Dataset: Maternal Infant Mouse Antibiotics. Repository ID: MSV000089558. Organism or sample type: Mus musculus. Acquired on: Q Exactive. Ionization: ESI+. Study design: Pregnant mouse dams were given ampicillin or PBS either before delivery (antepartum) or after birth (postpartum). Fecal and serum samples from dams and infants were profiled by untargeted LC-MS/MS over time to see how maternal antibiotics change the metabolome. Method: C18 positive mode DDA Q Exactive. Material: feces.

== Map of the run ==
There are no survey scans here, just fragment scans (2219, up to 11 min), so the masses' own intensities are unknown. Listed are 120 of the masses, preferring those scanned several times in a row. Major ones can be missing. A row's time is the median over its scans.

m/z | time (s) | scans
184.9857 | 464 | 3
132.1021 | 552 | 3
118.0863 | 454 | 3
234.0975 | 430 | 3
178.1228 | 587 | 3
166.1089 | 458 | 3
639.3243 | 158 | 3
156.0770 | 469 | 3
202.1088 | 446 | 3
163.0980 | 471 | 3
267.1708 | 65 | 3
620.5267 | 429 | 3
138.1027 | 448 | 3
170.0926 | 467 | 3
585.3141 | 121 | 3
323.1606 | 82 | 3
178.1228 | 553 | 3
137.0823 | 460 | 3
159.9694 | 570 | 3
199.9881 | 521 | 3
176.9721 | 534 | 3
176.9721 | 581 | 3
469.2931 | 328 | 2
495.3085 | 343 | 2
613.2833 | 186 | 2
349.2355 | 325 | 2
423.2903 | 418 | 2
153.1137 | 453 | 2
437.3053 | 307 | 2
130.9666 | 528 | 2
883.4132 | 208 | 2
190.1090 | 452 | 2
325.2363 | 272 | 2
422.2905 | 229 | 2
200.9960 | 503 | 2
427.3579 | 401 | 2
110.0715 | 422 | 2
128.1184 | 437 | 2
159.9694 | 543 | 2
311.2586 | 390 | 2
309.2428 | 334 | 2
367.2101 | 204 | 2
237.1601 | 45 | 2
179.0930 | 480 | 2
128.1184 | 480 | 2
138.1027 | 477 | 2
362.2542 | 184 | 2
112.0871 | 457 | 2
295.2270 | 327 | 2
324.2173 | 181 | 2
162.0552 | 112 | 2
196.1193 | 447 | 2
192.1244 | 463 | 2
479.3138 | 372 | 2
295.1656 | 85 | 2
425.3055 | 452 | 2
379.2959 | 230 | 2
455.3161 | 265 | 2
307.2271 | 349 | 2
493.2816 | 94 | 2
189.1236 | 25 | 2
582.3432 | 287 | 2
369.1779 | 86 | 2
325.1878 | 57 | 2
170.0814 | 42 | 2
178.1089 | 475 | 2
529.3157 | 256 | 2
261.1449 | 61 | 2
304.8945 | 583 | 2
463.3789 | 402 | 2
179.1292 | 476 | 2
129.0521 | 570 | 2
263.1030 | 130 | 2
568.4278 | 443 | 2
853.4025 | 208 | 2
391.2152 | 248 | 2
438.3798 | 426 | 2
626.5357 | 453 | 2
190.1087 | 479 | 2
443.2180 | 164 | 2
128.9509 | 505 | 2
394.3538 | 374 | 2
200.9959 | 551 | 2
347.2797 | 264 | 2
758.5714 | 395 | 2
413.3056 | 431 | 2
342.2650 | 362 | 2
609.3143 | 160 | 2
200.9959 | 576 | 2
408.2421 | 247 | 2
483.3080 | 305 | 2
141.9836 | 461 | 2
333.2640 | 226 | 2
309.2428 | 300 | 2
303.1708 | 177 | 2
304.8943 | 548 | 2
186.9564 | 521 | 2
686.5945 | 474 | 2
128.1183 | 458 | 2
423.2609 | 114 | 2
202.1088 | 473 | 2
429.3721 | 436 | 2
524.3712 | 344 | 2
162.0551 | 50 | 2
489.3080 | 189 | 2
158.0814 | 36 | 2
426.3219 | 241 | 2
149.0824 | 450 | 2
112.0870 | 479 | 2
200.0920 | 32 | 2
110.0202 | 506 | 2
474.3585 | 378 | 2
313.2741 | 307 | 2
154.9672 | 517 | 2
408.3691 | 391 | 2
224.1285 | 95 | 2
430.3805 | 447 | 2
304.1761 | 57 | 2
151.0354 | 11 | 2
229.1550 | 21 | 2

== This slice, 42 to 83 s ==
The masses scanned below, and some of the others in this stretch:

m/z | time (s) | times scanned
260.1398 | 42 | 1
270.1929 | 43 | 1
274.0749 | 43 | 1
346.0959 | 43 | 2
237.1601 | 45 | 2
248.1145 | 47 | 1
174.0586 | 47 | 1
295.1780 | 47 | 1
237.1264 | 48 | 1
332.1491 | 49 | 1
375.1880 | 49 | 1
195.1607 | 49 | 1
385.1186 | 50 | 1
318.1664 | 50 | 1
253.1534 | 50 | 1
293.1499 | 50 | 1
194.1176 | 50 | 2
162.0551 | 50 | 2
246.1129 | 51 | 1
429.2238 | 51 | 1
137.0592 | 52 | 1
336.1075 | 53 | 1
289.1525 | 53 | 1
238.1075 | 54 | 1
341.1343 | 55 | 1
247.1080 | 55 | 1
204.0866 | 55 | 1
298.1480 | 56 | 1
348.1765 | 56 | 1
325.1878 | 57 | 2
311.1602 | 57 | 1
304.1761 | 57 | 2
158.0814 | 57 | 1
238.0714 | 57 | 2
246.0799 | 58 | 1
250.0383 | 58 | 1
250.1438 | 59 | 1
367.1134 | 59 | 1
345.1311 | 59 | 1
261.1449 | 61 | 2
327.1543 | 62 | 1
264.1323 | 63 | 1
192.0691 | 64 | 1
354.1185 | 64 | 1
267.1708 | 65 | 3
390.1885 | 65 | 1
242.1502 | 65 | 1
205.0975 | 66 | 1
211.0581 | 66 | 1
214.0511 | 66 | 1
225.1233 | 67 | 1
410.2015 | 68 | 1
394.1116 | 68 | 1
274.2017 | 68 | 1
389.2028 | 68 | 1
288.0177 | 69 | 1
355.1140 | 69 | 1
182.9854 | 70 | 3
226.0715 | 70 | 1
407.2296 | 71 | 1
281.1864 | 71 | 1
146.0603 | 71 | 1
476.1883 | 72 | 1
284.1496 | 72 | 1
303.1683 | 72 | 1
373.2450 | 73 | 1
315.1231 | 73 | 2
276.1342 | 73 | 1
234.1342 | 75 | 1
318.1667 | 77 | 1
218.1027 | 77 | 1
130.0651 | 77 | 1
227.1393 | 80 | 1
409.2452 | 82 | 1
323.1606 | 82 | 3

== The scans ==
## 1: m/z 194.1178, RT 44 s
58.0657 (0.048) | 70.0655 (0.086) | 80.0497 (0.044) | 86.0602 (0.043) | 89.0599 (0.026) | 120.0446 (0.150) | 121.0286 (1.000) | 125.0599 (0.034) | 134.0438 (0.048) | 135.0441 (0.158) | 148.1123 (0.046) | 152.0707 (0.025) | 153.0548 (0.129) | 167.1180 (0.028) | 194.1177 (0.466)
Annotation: Ion C11H16NO2+, likely [M+H]+ of C11H15NO2; structure open. (p = 0.82).
Annotated peaks:
  m/z 58.0657 C3H8N+ (C8H8O2 lost)
  m/z 70.0655 C4H8N+ (C7H8O2 lost)
  m/z 80.0497 C5H6N+ (C6H10O2 lost)
  m/z 86.0602 C4H8NO+ (C7H8O lost)
  m/z 120.0446 C7H6NO+ (C4H10O lost)
  m/z 121.0286 C7H5O2+ (C4H11N lost)
  m/z 135.0441 C8H7O2+ (C3H9N lost)
  m/z 148.1123 C10H14N+ (CH2O2 lost)
  m/z 194.1177 C11H16NO2+ precursor
Possible structures for C11H15NO2 [M+H]+ (probability):
  N,N-Diethyl-4-hydroxybenzamide, CCN(CC)C(=O)c1ccc(O)cc1 (0.07)
  4-hydroxy-N-(2-methylpropyl)benzamide, CC(C)CNC(=O)c1ccc(O)cc1 (0.03)
  none of these (0.90)

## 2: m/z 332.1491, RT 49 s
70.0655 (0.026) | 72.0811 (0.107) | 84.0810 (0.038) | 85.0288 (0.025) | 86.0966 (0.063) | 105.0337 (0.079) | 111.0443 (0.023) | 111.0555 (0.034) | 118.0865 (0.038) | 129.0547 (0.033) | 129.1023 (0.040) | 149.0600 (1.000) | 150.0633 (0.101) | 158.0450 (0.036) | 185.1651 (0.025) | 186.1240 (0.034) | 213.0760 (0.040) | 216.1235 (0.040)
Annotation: [M+NH4]+ of C18H18O5; probably Diethylene glycol dibenzoate, O=C(OCCOCCOC(=O)c1ccccc1)c1ccccc1 or a near isomer. (p = 0.84). Likely class: Benzene and substituted derivatives.
Annotated peaks:
  m/z 105.0337 C7H5O+
  m/z 149.0600 C9H9O2+ (C9H13NO3 lost)
Possible structures for C18H18O5 [M+NH4]+ (probability):
  Diethylene glycol dibenzoate, O=C(OCCOCCOC(=O)c1ccccc1)c1ccccc1 (0.46)
  none of these (0.54)

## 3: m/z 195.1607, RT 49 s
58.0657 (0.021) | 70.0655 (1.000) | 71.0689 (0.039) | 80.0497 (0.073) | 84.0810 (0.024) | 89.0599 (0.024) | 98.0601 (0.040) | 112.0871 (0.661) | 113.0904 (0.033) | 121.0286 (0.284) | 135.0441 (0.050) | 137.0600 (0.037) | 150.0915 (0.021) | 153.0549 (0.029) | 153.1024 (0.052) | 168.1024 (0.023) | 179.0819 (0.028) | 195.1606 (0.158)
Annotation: Best ion formula, uncertain: C10H19N4+. (p = 0.53).
Annotated peaks:
  m/z 70.0655 C4H8N+ (C6H11N3 lost)
  m/z 80.0497 C5H6N+ (C5H13N3 lost)
  m/z 112.0871 C5H10N3+ (C5H9N lost)
  m/z 195.1606 C10H19N4+ precursor

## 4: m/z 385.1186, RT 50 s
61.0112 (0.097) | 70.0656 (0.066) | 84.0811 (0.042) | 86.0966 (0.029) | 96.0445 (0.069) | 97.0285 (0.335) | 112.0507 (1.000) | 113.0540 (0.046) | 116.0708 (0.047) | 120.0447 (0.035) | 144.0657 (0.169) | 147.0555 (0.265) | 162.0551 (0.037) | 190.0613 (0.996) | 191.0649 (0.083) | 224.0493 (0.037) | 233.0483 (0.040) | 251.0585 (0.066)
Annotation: Fragments with one fitting formula: 144.0657 C6H10NO3+, 112.0507 C4H6N3O+, 97.0285 C5H5O2+, 96.0445 C5H6NO+, 70.0656 C4H8N+. Ranked ion formulas (unconfirmed): C15H21N4O6S+ 0.20. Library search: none.

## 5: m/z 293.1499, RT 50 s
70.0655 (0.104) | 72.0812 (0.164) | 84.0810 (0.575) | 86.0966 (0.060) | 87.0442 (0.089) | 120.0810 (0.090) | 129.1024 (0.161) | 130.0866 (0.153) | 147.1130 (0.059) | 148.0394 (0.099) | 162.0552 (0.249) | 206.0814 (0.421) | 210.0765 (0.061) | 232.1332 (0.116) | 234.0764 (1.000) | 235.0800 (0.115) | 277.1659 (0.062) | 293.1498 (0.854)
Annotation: Best ion formula, uncertain: C15H21N2O4+. This ion alone may not settle the call. (p = 0.50).
Annotated peaks:
  m/z 70.0655 C4H8N+
  m/z 72.0812 C4H10N+
  m/z 84.0810 C5H10N+
  m/z 86.0966 C5H12N+
  m/z 87.0442 C4H7O2+
  m/z 120.0810 C8H10N+ (C7H11NO4 lost)
  m/z 129.1024 C6H13N2O+ (C9H8O3 lost)
  m/z 130.0866 C6H12NO2+ (C9H9NO2 lost)
  m/z 147.1130 C6H15N2O2+ (C9H6O2 lost)
  m/z 148.0394 C8H6NO2+ (C7H15NO2 lost)
  m/z 162.0552 C9H8NO2+ (C6H13NO2 lost)
  m/z 206.0814 C11H12NO3+ (C4H9NO lost)
  m/z 210.0765 C10H12NO4+ (C5H9N lost)
  m/z 232.1332 C14H18NO2+ (CH3NO2 lost)
  m/z 234.0764 C12H12NO4+ (C3H9N lost)
  m/z 293.1498 C15H21N2O4+ precursor

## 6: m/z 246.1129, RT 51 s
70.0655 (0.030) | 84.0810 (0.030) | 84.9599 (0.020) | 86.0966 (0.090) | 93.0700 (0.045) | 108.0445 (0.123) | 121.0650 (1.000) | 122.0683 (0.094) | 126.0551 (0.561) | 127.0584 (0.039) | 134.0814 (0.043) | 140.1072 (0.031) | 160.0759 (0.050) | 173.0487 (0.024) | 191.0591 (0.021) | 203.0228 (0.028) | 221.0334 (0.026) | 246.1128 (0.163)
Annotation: Best ion formula, uncertain: C14H16NO3+. (p = 0.83).
Annotated peaks:
  m/z 93.0700 C7H9+ (C7H7NO3 lost)
  m/z 108.0445 C6H6NO+ (C8H10O2 lost)
  m/z 121.0650 C8H9O+ (C6H7NO2 lost)
  m/z 126.0551 C6H8NO2+ (C8H8O lost)
  m/z 160.0759 C10H10NO+ (C4H6O2 lost)
  m/z 246.1128 C14H16NO3+ precursor

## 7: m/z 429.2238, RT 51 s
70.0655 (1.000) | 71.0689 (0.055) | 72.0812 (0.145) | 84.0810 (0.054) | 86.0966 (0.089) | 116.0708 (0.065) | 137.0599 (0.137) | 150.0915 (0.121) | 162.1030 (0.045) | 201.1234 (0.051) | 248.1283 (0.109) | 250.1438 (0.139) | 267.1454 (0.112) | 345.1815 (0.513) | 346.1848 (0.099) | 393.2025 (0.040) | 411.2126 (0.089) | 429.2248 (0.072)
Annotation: Ion C20H33N2O8+, likely [M+H]+ of C20H32N2O8; structure open. (p = 0.90). Likely class: Phenols.
Annotated peaks:
  m/z 70.0655 C4H8N+
  m/z 72.0812 C4H10N+
  m/z 84.0810 C5H10N+
  m/z 86.0966 C5H12N+
  m/z 116.0708 C5H10NO2+
  m/z 137.0599 C8H9O2+
  m/z 150.0915 C9H12NO+
  m/z 201.1234 C9H17N2O3+
  m/z 248.1283 C14H18NO3+ (C6H15NO5 lost)
  m/z 250.1438 C14H20NO3+ (C6H13NO5 lost)
  m/z 345.1815 C19H25N2O4+
  m/z 411.2126 C20H31N2O7+ (H2O lost)
  m/z 429.2248 C20H33N2O8+ precursor
Possible structures for C20H32N2O8 [M+H]+ (probability):
  COc1cc(CCC(=O)NCCCCNCC(=O)C(O)C(O)C(O)CO)ccc1O (in silico) (0.22)
  none of these (0.78)

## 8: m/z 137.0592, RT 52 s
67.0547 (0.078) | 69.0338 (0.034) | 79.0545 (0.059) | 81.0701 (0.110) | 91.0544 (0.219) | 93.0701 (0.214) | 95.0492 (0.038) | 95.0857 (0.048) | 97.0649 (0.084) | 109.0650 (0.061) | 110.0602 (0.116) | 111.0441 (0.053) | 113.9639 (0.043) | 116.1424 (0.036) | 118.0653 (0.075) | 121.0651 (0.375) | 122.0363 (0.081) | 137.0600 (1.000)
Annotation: Composition C8H9O2+; not identified further. (p = 1.00).
Annotated peaks:
  m/z 67.0547 C5H7+ (C3H2O2 lost)
  m/z 69.0338 C4H5O+ (C4H4O lost)
  m/z 79.0545 C6H7+ (C2H2O2 lost)
  m/z 81.0701 C6H9+ (C2O2 lost)
  m/z 91.0544 C7H7+ (CH2O2 lost)
  m/z 93.0701 C7H9+ (CO2 lost)
  m/z 95.0492 C6H7O+ (C2H2O lost)
  m/z 109.0650 C7H9O+ (CO lost)
  m/z 111.0441 C6H7O2+ (C2H2 lost)
  m/z 122.0363 C7H6O2+•
  m/z 137.0600 C8H9O2+ precursor

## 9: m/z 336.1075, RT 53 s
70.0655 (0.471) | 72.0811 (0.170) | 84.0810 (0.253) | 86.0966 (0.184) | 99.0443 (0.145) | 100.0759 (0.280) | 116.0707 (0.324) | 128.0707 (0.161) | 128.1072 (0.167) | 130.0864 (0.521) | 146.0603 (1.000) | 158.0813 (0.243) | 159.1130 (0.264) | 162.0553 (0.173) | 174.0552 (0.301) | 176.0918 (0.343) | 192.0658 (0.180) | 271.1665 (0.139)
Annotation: Mass differences fit C6H10O5 to 174.0552. Fragments with one fitting formula: 159.1130 C7H15N2O2+, 158.0813 C7H12NO3+, 130.0864 C6H12NO2+, 128.1072 C7H14NO+, 128.0707 C6H10NO2+, 116.0707 C5H10NO2+, 100.0759 C5H10NO+, 99.0443 C5H7O2+, 86.0966 C5H12N+, 84.0810 C5H10N+, 72.0811 C4H10N+, 70.0655 C4H8N+. Often a marker: 86.0966 (leucine or isoleucine immonium), 84.0810 (lysine or pipecolate immonium), 70.0655 (proline immonium); isomers are possible. Ranked ion formulas (unconfirmed): C16H18NO7+ 0.50. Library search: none.

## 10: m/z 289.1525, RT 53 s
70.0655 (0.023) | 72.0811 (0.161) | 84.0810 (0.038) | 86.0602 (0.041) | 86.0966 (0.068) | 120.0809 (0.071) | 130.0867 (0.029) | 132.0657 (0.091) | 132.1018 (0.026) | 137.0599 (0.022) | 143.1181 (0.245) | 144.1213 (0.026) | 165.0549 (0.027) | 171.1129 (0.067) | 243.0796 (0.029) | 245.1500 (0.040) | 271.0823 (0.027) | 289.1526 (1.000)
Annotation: Likely COc1cc(CCC(=O)NCCCCN)ccc1O (C14H22N2O3, [M+Na]+). This ion alone may not settle the call. (p = 0.72).
Annotated peaks:
  m/z 70.0655 C4H8N+
  m/z 72.0811 C4H10N+
  m/z 84.0810 C5H10N+
  m/z 86.0602 C4H8NO+
  m/z 86.0966 C5H12N+
  m/z 120.0809 C8H10N+ (C6H12NNaO3 lost)
  m/z 130.0867 C6H12NO2+ (C8H10NNaO lost)
  m/z 132.0657 C5H10NO3+ (C9H12NNa lost)
  m/z 132.1018 C6H14NO2+ (C8H8NNaO lost)
  m/z 137.0599 C8H9O2+ (C6H13N2NaO lost)
  m/z 143.1181 C7H15N2O+ (C7H7NaO2 lost)
  m/z 165.0549 C9H9O3+ (C5H13N2Na lost)
  m/z 171.1129 C8H15N2O2+ (C6H7NaO lost)
  m/z 289.1526 C14H22N2NaO3+ precursor

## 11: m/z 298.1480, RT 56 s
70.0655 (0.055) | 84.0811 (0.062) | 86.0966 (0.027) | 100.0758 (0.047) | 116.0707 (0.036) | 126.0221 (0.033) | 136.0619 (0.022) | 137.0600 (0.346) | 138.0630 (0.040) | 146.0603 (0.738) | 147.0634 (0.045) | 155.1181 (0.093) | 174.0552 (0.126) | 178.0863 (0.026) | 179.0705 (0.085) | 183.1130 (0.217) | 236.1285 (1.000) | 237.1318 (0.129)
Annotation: Fragments with one fitting formula: 137.0600 C8H9O2+, 84.0811 C5H10N+, 70.0655 C4H8N+. Ranked ion formulas (unconfirmed): C15H24NO3S+ 0.39. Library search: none.

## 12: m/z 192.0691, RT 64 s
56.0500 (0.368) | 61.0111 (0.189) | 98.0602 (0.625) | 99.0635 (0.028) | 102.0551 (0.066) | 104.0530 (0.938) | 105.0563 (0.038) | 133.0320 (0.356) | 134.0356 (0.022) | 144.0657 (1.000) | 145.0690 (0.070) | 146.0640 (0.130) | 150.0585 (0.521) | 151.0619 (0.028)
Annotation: N-acetyl-dl-methionine, C7H13NO3S, [M+H]+, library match (level 2). SMILES S(C)CCC(NC(C)=O)C(=O)O The isomer CCCC(=O)NC(CS)C(=O)O fits about as well.
Annotated peaks:
  m/z 56.0500 C3H6N+ (C4H8O3S lost)
  m/z 61.0111 C2H5S+ (C5H9NO3 lost)
  m/z 98.0602 C5H8NO+ (C2H6O2S lost)
  m/z 102.0551 C4H8NO2+ (C3H6OS lost)
  m/z 104.0530 C4H10NS+ (C3H4O3 lost)
  m/z 133.0320 C5H9O2S+ (C2H5NO lost)
  m/z 144.0657 C6H10NO3+ (CH4S lost)
  m/z 146.0640 C6H12NOS+ (CH2O2 lost)
  m/z 150.0585 C5H12NO2S+ (C2H2O lost)

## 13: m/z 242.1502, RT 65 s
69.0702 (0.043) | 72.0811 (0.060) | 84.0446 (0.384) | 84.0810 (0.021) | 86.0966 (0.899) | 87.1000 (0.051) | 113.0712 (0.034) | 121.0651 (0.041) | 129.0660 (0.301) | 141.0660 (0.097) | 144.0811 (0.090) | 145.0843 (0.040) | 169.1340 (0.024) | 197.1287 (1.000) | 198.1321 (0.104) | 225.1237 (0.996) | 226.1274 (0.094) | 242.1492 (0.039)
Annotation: [M+H]+ of C11H19N3O3; a weak lead is CC(C)CC1NC(=O)C(CCC(N)=O)NC1=O or something close to it. (p = 0.63). Likely class: Carboxylic acids and derivatives.
Annotated peaks:
  m/z 69.0702 C5H9+ (C6H11N3O3 lost)
  m/z 72.0811 C4H10N+ (C7H10N2O3 lost)
  m/z 84.0446 C4H6NO+ (C7H14N2O2 lost)
  m/z 86.0966 C5H12N+ (C6H8N2O3 lost)
  m/z 121.0651 C8H9O+ (C3H11N3O2 lost)
  m/z 129.0660 C5H9N2O2+ (C6H11NO lost)
  m/z 141.0660 C6H9N2O2+ (C5H11NO lost)
  m/z 144.0811 C10H10N+
  m/z 197.1287 C10H17N2O2+ (CH3NO lost)
  m/z 225.1237 C11H17N2O3+ (NH3 lost)
  m/z 242.1492 C11H20N3O3+ precursor

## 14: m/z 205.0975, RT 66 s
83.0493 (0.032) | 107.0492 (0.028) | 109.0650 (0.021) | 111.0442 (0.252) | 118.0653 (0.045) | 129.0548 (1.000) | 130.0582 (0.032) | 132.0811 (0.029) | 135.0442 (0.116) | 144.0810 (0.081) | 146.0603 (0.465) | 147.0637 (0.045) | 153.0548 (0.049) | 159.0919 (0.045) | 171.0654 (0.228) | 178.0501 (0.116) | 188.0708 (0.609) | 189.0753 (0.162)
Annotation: Likely Tryptophan, NC(Cc1c[nH]c2ccccc12)C(=O)O (C11H12N2O2, [M+H]+). Much of the strong signal is not assigned to this ion.

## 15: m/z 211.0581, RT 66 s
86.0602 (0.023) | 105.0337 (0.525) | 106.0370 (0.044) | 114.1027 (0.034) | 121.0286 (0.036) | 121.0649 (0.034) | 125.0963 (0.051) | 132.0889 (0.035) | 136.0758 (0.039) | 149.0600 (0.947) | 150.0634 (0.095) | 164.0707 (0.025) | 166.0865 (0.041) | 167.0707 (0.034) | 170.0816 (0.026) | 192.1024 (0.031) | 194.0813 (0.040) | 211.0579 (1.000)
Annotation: Composition C8H12NaO5+; not identified further. This ion alone may not settle the call.

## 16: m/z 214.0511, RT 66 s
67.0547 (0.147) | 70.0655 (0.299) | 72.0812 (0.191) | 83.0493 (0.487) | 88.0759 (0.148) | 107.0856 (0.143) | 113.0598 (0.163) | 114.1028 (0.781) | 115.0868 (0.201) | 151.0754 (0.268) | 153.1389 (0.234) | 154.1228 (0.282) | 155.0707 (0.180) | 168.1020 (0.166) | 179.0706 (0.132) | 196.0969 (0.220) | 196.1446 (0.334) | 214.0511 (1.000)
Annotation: Comes out with scan 12, and together they fit one molecule, C7H13NO3S, as [M+H]+ there and [M+Na]+ here. So this ion is probably C7H13NNaO3S+.

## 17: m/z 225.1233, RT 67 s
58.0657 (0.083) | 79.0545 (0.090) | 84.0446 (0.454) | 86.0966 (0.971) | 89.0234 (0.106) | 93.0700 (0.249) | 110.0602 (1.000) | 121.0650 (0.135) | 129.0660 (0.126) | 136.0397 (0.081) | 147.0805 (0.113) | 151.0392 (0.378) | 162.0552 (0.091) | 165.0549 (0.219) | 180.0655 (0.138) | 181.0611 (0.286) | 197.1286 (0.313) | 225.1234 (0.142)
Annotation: Appears at about the same time as scan 13, and together they fit one molecule, C11H19N3O3, as [M+H]+ there and [M+H-NH3]+ here. So this ion is probably C11H17N2O3+.
Annotated peaks:
  m/z 58.0657 C3H8N+ (C8H9NO3 lost)
  m/z 79.0545 C6H7+ (C5H10N2O3 lost)
  m/z 84.0446 C4H6NO+ (C7H11NO2 lost)
  m/z 86.0966 C5H12N+ (C6H5NO3 lost)
  m/z 89.0234 C3H5O3+ (C8H12N2 lost)
  m/z 93.0700 C7H9+ (C4H8N2O3 lost)
  m/z 110.0602 C6H8NO+ (C5H9NO2 lost)
  m/z 121.0650 C8H9O+ (C3H8N2O2 lost)
  m/z 129.0660 C5H9N2O2+ (C6H8O lost)
  m/z 136.0397 C7H6NO2+ (C4H11NO lost)
  m/z 147.0805 C10H11O+ (CH6N2O2 lost)
  m/z 151.0392 C8H7O3+ (C3H10N2 lost)
  m/z 162.0552 C9H8NO2+
  m/z 165.0549 C9H9O3+ (C2H8N2 lost)
  m/z 180.0655 C9H10NO3+ (C2H7N lost)
  m/z 181.0611 C8H9N2O3+ (C3H8 lost)
  m/z 197.1286 C10H17N2O2+ (CO lost)
  m/z 225.1234 C11H17N2O3+ precursor

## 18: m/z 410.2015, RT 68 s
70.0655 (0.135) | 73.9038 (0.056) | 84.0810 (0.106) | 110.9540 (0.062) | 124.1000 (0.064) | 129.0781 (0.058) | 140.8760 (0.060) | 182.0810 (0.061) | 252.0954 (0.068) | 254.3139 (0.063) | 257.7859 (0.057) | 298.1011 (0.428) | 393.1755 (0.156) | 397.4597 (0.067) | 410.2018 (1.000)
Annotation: Best ion formula, uncertain: C16H29N5NaO6+. (p = 0.55).
Annotated peaks:
  m/z 70.0655 C4H8N+
  m/z 84.0810 C5H10N+
  m/z 129.0781 C4H9N4O+
  m/z 182.0810 C9H12NO3+
  m/z 252.0954 C9H15N3NaO4+ (C7H14N2O2 lost)
  m/z 298.1011 C10H17N3NaO6+ (C6H12N2 lost)
  m/z 393.1755 C16H26N4NaO6+ (NH3 lost)
  m/z 410.2018 C16H29N5NaO6+ precursor

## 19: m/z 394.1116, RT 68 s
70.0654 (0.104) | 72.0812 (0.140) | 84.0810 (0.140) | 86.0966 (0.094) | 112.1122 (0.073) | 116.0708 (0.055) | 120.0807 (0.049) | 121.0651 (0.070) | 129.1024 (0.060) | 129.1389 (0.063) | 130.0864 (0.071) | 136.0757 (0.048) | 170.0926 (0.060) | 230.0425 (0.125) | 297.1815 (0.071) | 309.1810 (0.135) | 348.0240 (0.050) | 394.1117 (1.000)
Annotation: Fragments with one fitting formula: 170.0926 C7H12N3O2+, 136.0757 C8H10NO+, 130.0864 C6H12NO2+, 129.1389 C7H17N2+, 129.1024 C6H13N2O+, 121.0651 C8H9O+, 120.0807 C8H10N+, 116.0708 C5H10NO2+, 112.1122 C7H14N+, 86.0966 C5H12N+, 84.0810 C5H10N+, 72.0812 C4H10N+, 70.0654 C4H8N+. Often a marker: 136.0757 (tyrosine immonium), 120.0807 (phenylalanine immonium), 86.0966 (leucine or isoleucine immonium); isomers are possible. Formula: undetermined. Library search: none.

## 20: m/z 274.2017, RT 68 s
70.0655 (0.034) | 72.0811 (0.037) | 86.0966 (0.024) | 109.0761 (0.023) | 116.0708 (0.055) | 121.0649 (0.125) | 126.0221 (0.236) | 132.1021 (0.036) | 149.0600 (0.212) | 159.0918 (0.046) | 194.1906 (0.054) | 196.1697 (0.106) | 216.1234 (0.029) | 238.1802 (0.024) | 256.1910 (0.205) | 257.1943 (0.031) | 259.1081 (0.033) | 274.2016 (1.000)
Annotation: Ion C14H28NO4+, likely [M+H]+ of C14H27NO4; structure open. (p = 0.79).
Annotated peaks:
  m/z 70.0655 C4H8N+
  m/z 72.0811 C4H10N+
  m/z 86.0966 C5H12N+ (C9H16O4 lost)
  m/z 116.0708 C5H10NO2+ (C9H18O2 lost)
  m/z 121.0649 C8H9O+
  m/z 132.1021 C6H14NO2+ (C8H14O2 lost)
  m/z 149.0600 C9H9O2+
  m/z 194.1906 C13H24N+ (CH4O4 lost)
  m/z 196.1697 C12H22NO+ (C2H6O3 lost)
  m/z 216.1234 C10H18NO4+ (C4H10 lost)
  m/z 238.1802 C14H24NO2+ (2 H2O lost)
  m/z 256.1910 C14H26NO3+ (H2O lost)
  m/z 274.2016 C14H28NO4+ precursor
Possible structures for C14H27NO4 [M+H]+ (probability):
  CC1NC(CCCCCC(O)CC(=O)O)CCC1O (in silico) (0.12)
  CCCC(O)CC1CCCC(CC(O)CC(=O)O)N1 (in silico) (0.03)
  none of these (0.85)

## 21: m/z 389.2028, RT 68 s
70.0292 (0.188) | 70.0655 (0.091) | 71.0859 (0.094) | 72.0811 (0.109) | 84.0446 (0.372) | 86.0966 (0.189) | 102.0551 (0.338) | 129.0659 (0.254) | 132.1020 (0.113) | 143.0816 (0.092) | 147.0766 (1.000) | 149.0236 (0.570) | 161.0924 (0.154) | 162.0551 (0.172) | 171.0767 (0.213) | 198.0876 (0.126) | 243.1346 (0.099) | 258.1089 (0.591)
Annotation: [M+H]+ of C16H28N4O7; a weak lead is Leu-Glu-Gln, CC(C)CC(N)C(=O)NC(CCC(=O)O)C(=O)NC(CCC(N)=O)C(=O)O or something close to it. (p = 0.50).
Annotated peaks:
  m/z 70.0292 C3H4NO+
  m/z 70.0655 C4H8N+
  m/z 71.0859 C5H11+
  m/z 72.0811 C4H10N+
  m/z 84.0446 C4H6NO+
  m/z 86.0966 C5H12N+
  m/z 102.0551 C4H8NO2+
  m/z 129.0659 C5H9N2O2+
  m/z 132.1020 C6H14NO2+
  m/z 143.0816 C6H11N2O2+
  m/z 147.0766 C5H11N2O3+
  m/z 149.0236 C8H5O3+
  m/z 161.0924 C6H13N2O3+
  m/z 162.0551 C9H8NO2+
  m/z 171.0767 C7H11N2O3+
  m/z 198.0876 C8H12N3O3+ (C8H17NO4 lost)
  m/z 243.1346 C11H19N2O4+ (C5H10N2O3 lost)
  m/z 258.1089 C10H16N3O5+ (C6H13NO2 lost)

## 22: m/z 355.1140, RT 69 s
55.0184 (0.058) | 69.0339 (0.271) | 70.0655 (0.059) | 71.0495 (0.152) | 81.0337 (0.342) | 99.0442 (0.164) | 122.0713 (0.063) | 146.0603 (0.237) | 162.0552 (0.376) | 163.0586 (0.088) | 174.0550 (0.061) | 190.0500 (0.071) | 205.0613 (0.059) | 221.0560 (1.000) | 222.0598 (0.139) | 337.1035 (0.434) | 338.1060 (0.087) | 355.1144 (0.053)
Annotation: Ion C15H19N2O8+; neutral C15H18N2O8, RDBE 8; structure open.
Annotated peaks:
  m/z 55.0184 C3H3O+
  m/z 69.0339 C4H5O+
  m/z 70.0655 C4H8N+
  m/z 71.0495 C4H7O+
  m/z 81.0337 C5H5O+
  m/z 99.0442 C5H7O2+
  m/z 146.0603 C9H8NO+
  m/z 162.0552 C9H8NO2+ (C6H11NO6 lost)
  m/z 174.0550 C10H8NO2+ (C5H11NO6 lost)
  m/z 190.0500 C10H8NO3+ (C5H11NO5 lost)
  m/z 205.0613 C10H9N2O3+ (C5H10O5 lost)
  m/z 221.0560 C10H9N2O4+ (C5H10O4 lost)
  m/z 337.1035 C15H17N2O7+ (H2O lost)
  m/z 355.1144 C15H19N2O8+ precursor

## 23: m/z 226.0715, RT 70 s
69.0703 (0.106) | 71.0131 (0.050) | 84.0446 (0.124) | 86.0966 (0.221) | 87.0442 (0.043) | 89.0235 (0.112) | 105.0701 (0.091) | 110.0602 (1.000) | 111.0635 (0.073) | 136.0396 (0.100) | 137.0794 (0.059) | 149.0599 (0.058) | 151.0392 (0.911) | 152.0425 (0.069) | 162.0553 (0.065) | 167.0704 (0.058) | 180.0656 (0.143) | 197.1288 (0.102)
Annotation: Ion C10H12NO5+, likely [M+H]+ of C10H11NO5; structure open. (p = 0.94).
Annotated peaks:
  m/z 69.0703 C5H9+ (C5H3NO5 lost)
  m/z 71.0131 C3H3O2+ (C7H9NO3 lost)
  m/z 84.0446 C4H6NO+ (C6H6O4 lost)
  m/z 87.0442 C4H7O2+ (C6H5NO3 lost)
  m/z 89.0235 C3H5O3+ (C7H7NO2 lost)
  m/z 105.0701 C8H9+ (C2H3NO5 lost)
  m/z 110.0602 C6H8NO+ (C4H4O4 lost)
  m/z 136.0396 C7H6NO2+ (C3H6O3 lost)
  m/z 149.0599 C9H9O2+ (CH3NO3 lost)
  m/z 151.0392 C8H7O3+ (C2H5NO2 lost)
  m/z 162.0553 C9H8NO2+ (CH2O2 + H2O lost)
  m/z 167.0704 C9H11O3+ (CHNO2 lost)
  m/z 180.0656 C9H10NO3+ (CH2O2 lost)

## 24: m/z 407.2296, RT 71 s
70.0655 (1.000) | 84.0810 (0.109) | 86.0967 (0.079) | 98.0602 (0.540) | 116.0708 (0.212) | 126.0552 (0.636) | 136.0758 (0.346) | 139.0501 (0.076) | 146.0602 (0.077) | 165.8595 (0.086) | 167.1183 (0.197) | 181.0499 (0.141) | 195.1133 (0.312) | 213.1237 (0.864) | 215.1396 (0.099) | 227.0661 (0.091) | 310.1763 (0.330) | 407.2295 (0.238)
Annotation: Ion C20H31N4O5+, likely [M+H]+ of C20H30N4O5; structure open. (p = 0.93).
Annotated peaks:
  m/z 70.0655 C4H8N+
  m/z 84.0810 C5H10N+
  m/z 86.0967 C5H12N+
  m/z 98.0602 C5H8NO+
  m/z 116.0708 C5H10NO2+
  m/z 126.0552 C6H8NO2+
  m/z 136.0758 C8H10NO+
  m/z 139.0501 C6H7N2O2+
  m/z 146.0602 C9H8NO+
  m/z 167.1183 C9H15N2O+
  m/z 181.0499 C9H9O4+
  m/z 195.1133 C10H15N2O2+
  m/z 213.1237 C10H17N2O3+ (C10H14N2O2 lost)
  m/z 215.1396 C10H19N2O3+ (C10H12N2O2 lost)
  m/z 227.0661 C9H11N2O5+ (C11H20N2 lost)
  m/z 310.1763 C15H24N3O4+ (C5H7NO lost)
  m/z 407.2295 C20H31N4O5+ precursor
Possible structures for C20H30N4O5 [M+H]+ (probability):
  O=C(O)C1CCCN1C(=O)C1CCCN1C(=O)C1CCCN1C(=O)C1CCCN1 (in silico) (0.22)
  O=C(OC(=O)C1CCCN1C(=O)C1CCCN1)C1CCCN1C(=O)C1CCCN1 (0.04)
  none of these (0.74)

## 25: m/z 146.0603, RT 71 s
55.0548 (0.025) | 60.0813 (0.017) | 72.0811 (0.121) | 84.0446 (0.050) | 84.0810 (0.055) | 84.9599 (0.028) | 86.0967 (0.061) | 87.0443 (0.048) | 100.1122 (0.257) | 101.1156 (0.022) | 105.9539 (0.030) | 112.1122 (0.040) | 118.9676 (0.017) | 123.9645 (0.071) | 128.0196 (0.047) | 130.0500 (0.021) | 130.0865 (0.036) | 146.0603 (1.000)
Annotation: Composition C9H8NO+; not identified further. This scan alone may not settle the call.

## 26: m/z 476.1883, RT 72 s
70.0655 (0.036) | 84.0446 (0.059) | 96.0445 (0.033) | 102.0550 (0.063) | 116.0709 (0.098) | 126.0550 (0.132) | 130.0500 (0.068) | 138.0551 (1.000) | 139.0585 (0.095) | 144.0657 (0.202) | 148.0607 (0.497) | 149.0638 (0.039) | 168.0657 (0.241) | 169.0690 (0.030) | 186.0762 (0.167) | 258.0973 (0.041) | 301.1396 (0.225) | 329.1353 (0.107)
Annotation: C19H29N3O11, [M+H]+: (anNAM)-Ae or an isomer (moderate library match). CC(=O)NC1C2OCC(O2)C(O)C1OC(C)C(=O)NC(C)C(=O)NC(CCC(=O)O)C(=O)O. Class: Organic acids and derivatives > Carboxylic acids and derivatives.
Annotated peaks:
  m/z 102.0550 C4H8NO2+
  m/z 116.0709 C5H10NO2+
  m/z 126.0550 C6H8NO2+
  m/z 130.0500 C5H8NO3+
  m/z 138.0551 C7H8NO2+
  m/z 144.0657 C6H10NO3+
  m/z 148.0607 C5H10NO4+
  m/z 168.0657 C8H10NO3+
  m/z 186.0762 C8H12NO4+
  m/z 258.0973 C11H16NO6+
  m/z 301.1396 C13H21N2O6+ (C6H9NO5 lost)
  m/z 329.1353 C14H21N2O7+ (C5H9NO4 lost)

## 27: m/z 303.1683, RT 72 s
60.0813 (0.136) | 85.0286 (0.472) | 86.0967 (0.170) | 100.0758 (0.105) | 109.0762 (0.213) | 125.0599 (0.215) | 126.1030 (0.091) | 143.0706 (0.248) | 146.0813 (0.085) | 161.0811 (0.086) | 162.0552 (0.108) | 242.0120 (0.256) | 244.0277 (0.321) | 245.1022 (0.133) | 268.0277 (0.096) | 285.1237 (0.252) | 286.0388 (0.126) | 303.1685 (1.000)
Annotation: Ion C15H24N2NaO3+, likely [M+Na]+ of C15H24N2O3; structure open. This ion alone may not settle the call. (p = 0.91).
Annotated peaks:
  m/z 60.0813 C3H10N+
  m/z 85.0286 C4H5O2+
  m/z 86.0967 C5H12N+
  m/z 100.0758 C5H10NO+
  m/z 109.0762 C6H9N2+ (C9H15NaO3 lost)
  m/z 125.0599 C7H9O2+ (C8H15N2NaO lost)
  m/z 143.0706 C7H11O3+ (C8H13N2Na lost)
  m/z 146.0813 C6H12NO3+ (C9H12NNa lost)
  m/z 162.0552 C9H8NO2+
  m/z 245.1022 C12H16NNaO3+•
  m/z 303.1685 C15H24N2NaO3+ precursor

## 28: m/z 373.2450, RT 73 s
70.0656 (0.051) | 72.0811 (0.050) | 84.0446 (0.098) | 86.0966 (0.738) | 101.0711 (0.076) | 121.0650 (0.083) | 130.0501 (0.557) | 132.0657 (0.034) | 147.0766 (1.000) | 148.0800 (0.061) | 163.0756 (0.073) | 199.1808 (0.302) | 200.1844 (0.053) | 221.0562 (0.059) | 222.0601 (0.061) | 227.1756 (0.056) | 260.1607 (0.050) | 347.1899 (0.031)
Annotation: Ion C17H33N4O5+, likely [M+H]+ of C17H32N4O5; structure open. (p = 0.97). Likely class: Polypeptides.
Annotated peaks:
  m/z 70.0656 C4H8N+
  m/z 72.0811 C4H10N+
  m/z 84.0446 C4H6NO+
  m/z 86.0966 C5H12N+
  m/z 101.0711 C4H9N2O+
  m/z 121.0650 C8H9O+
  m/z 130.0501 C5H8NO3+
  m/z 147.0766 C5H11N2O3+
  m/z 163.0756 C10H11O2+
  m/z 199.1808 C11H23N2O+ (C6H10N2O4 lost)
  m/z 227.1756 C12H23N2O2+ (C5H10N2O3 lost)
  m/z 260.1607 C11H22N3O4+ (C6H11NO lost)
Possible structures for C17H32N4O5 [M+H]+ (probability):
  Leu-Leu-Gln, CC(C)CC(N)C(=O)NC(CC(C)C)C(=O)NC(CCC(N)=O)C(=O)O (0.12)
  Ile-Ile-Gln, CCC(C)C(N)C(=O)NC(C(=O)NC(CCC(N)=O)C(=O)O)C(C)CC (0.09)
  Leu-Ile-Gln, CCC(C)C(NC(=O)C(N)CC(C)C)C(=O)NC(CCC(N)=O)C(=O)O (0.08)
  Ile-Leu-Gln, CCC(C)C(N)C(=O)NC(CC(C)C)C(=O)NC(CCC(N)=O)C(=O)O (0.07)
  none of these (0.64)

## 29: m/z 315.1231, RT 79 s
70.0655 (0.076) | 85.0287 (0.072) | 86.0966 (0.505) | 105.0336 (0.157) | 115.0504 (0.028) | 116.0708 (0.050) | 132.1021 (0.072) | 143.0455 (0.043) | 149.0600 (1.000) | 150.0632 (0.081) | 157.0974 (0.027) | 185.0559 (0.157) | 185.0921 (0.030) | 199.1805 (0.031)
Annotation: Fragments with one fitting formula: 132.1021 C6H14NO2+, 116.0708 C5H10NO2+, 86.0966 C5H12N+, 85.0287 C4H5O2+, 70.0655 C4H8N+. Often a marker: 86.0966 (leucine or isoleucine immonium); isomers are possible. Formula: undetermined. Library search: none.

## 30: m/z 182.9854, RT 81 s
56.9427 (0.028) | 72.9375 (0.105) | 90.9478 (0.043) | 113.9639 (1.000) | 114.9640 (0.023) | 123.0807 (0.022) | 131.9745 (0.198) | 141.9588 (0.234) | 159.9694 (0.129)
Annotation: Reads as inorganic or metal-containing ion. (p = 0.80)

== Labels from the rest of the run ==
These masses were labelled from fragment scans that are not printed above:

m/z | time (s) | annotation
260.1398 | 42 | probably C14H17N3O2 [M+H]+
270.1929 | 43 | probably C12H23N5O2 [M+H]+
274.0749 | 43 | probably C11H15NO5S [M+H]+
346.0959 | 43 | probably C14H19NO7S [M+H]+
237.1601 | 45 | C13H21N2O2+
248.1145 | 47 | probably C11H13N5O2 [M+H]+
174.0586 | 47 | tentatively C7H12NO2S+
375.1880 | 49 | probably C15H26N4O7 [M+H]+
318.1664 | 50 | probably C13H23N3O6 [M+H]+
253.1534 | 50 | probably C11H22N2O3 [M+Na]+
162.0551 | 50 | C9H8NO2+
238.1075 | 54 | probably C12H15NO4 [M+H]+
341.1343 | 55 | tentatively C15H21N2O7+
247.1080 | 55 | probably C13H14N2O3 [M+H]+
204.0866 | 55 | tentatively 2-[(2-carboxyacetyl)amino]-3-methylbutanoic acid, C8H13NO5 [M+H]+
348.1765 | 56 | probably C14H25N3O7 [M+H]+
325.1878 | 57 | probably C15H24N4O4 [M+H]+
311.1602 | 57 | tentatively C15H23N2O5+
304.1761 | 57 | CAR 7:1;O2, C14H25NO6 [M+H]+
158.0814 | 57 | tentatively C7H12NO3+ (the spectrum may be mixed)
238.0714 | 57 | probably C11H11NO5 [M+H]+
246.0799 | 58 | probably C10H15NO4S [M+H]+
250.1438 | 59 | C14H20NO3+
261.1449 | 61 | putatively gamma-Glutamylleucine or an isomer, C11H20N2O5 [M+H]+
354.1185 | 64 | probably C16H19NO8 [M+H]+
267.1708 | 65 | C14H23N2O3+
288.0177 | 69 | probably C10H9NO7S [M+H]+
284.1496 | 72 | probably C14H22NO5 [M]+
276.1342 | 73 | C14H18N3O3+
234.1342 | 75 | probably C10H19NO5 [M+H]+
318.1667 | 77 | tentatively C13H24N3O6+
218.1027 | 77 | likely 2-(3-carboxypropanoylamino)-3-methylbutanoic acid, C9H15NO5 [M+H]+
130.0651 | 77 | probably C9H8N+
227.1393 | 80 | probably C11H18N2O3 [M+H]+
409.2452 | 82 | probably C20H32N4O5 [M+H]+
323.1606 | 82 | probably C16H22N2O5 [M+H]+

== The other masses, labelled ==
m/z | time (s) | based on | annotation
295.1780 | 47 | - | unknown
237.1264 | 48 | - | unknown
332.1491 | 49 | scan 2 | likely Diethylene glycol dibenzoate or an isomer, C18H18O5 [M+NH4]+, usually a lab contaminant
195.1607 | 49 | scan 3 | tentatively C10H19N4+
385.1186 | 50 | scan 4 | unknown
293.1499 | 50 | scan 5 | tentatively C15H21N2O4+
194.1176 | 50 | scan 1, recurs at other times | probably C11H15NO2 [M+H]+ (perhaps background, or a peak's tail)
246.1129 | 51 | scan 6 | tentatively C14H16NO3+
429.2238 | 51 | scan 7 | probably C20H32N2O8 [M+H]+
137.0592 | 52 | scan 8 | C8H9O2+
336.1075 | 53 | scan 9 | unknown
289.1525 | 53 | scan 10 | likely COc1cc(CCC(=O)NCCCCN)ccc1O, C14H22N2O3 [M+Na]+
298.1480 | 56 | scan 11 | unknown
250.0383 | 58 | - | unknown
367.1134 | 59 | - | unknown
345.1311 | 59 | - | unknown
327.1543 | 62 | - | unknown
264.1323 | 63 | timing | probably [M+Na]+ of the molecule that gives 242.1502 (tentatively CC(C)CC1NC(=O)C(CCC(N)=O)NC1=O or an isomer)
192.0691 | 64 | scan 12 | putatively N-acetyl-dl-methionine or an isomer, C7H13NO3S [M+H]+
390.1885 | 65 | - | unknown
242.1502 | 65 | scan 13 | tentatively CC(C)CC1NC(=O)C(CCC(N)=O)NC1=O or an isomer, C11H19N3O3 [M+H]+
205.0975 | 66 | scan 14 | likely Tryptophan, C11H12N2O2 [M+H]+ (the spectrum may be mixed)
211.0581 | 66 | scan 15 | probably C8H12NaO5+
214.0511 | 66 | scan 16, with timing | probably [M+Na]+ of the molecule that gives 192.0691 (putatively N-acetyl-dl-methionine or an isomer)
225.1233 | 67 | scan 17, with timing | probably [M+H-NH3]+ of the molecule that gives 242.1502 (tentatively CC(C)CC1NC(=O)C(CCC(N)=O)NC1=O or an isomer)
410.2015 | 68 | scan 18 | tentatively C16H29N5NaO6+
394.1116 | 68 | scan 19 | unknown
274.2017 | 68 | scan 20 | probably C14H27NO4 [M+H]+
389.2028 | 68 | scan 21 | tentatively Leu-Glu-Gln or an isomer, C16H28N4O7 [M+H]+
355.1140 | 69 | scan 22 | C15H19N2O8+
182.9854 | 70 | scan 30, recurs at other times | probably an inorganic or metal-containing ion (perhaps background, or a peak's tail)
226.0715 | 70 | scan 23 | probably C10H11NO5 [M+H]+
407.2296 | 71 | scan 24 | probably C20H30N4O5 [M+H]+
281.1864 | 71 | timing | probably [M+H]+ of the molecule that gives 303.1683 (C15H24N2O3)
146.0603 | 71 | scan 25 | probably C9H8NO+
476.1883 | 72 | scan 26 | tentatively (anNAM)-Ae or an isomer, C19H29N3O11 [M+H]+
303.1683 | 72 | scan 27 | probably C15H24N2O3 [M+Na]+
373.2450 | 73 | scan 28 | probably C17H32N4O5 [M+H]+
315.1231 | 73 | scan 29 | unknown

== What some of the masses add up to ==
- At 64 s, 2 masses probably come from one molecule, putatively N-acetyl-dl-methionine or an isomer (C7H13NO3S): 192.0691 [M+H]+ and 214.0511 [M+Na]+.
- At 65 s, 3 masses probably come from one molecule, tentatively CC(C)CC1NC(=O)C(CCC(N)=O)NC1=O or an isomer (C11H19N3O3): 242.1502 [M+H]+, 264.1323 [M+Na]+ and 225.1233 [M+H-NH3]+.
- At 72 s, 2 masses probably come from one molecule, C15H24N2O3: 303.1683 [M+Na]+ and 281.1864 [M+H]+.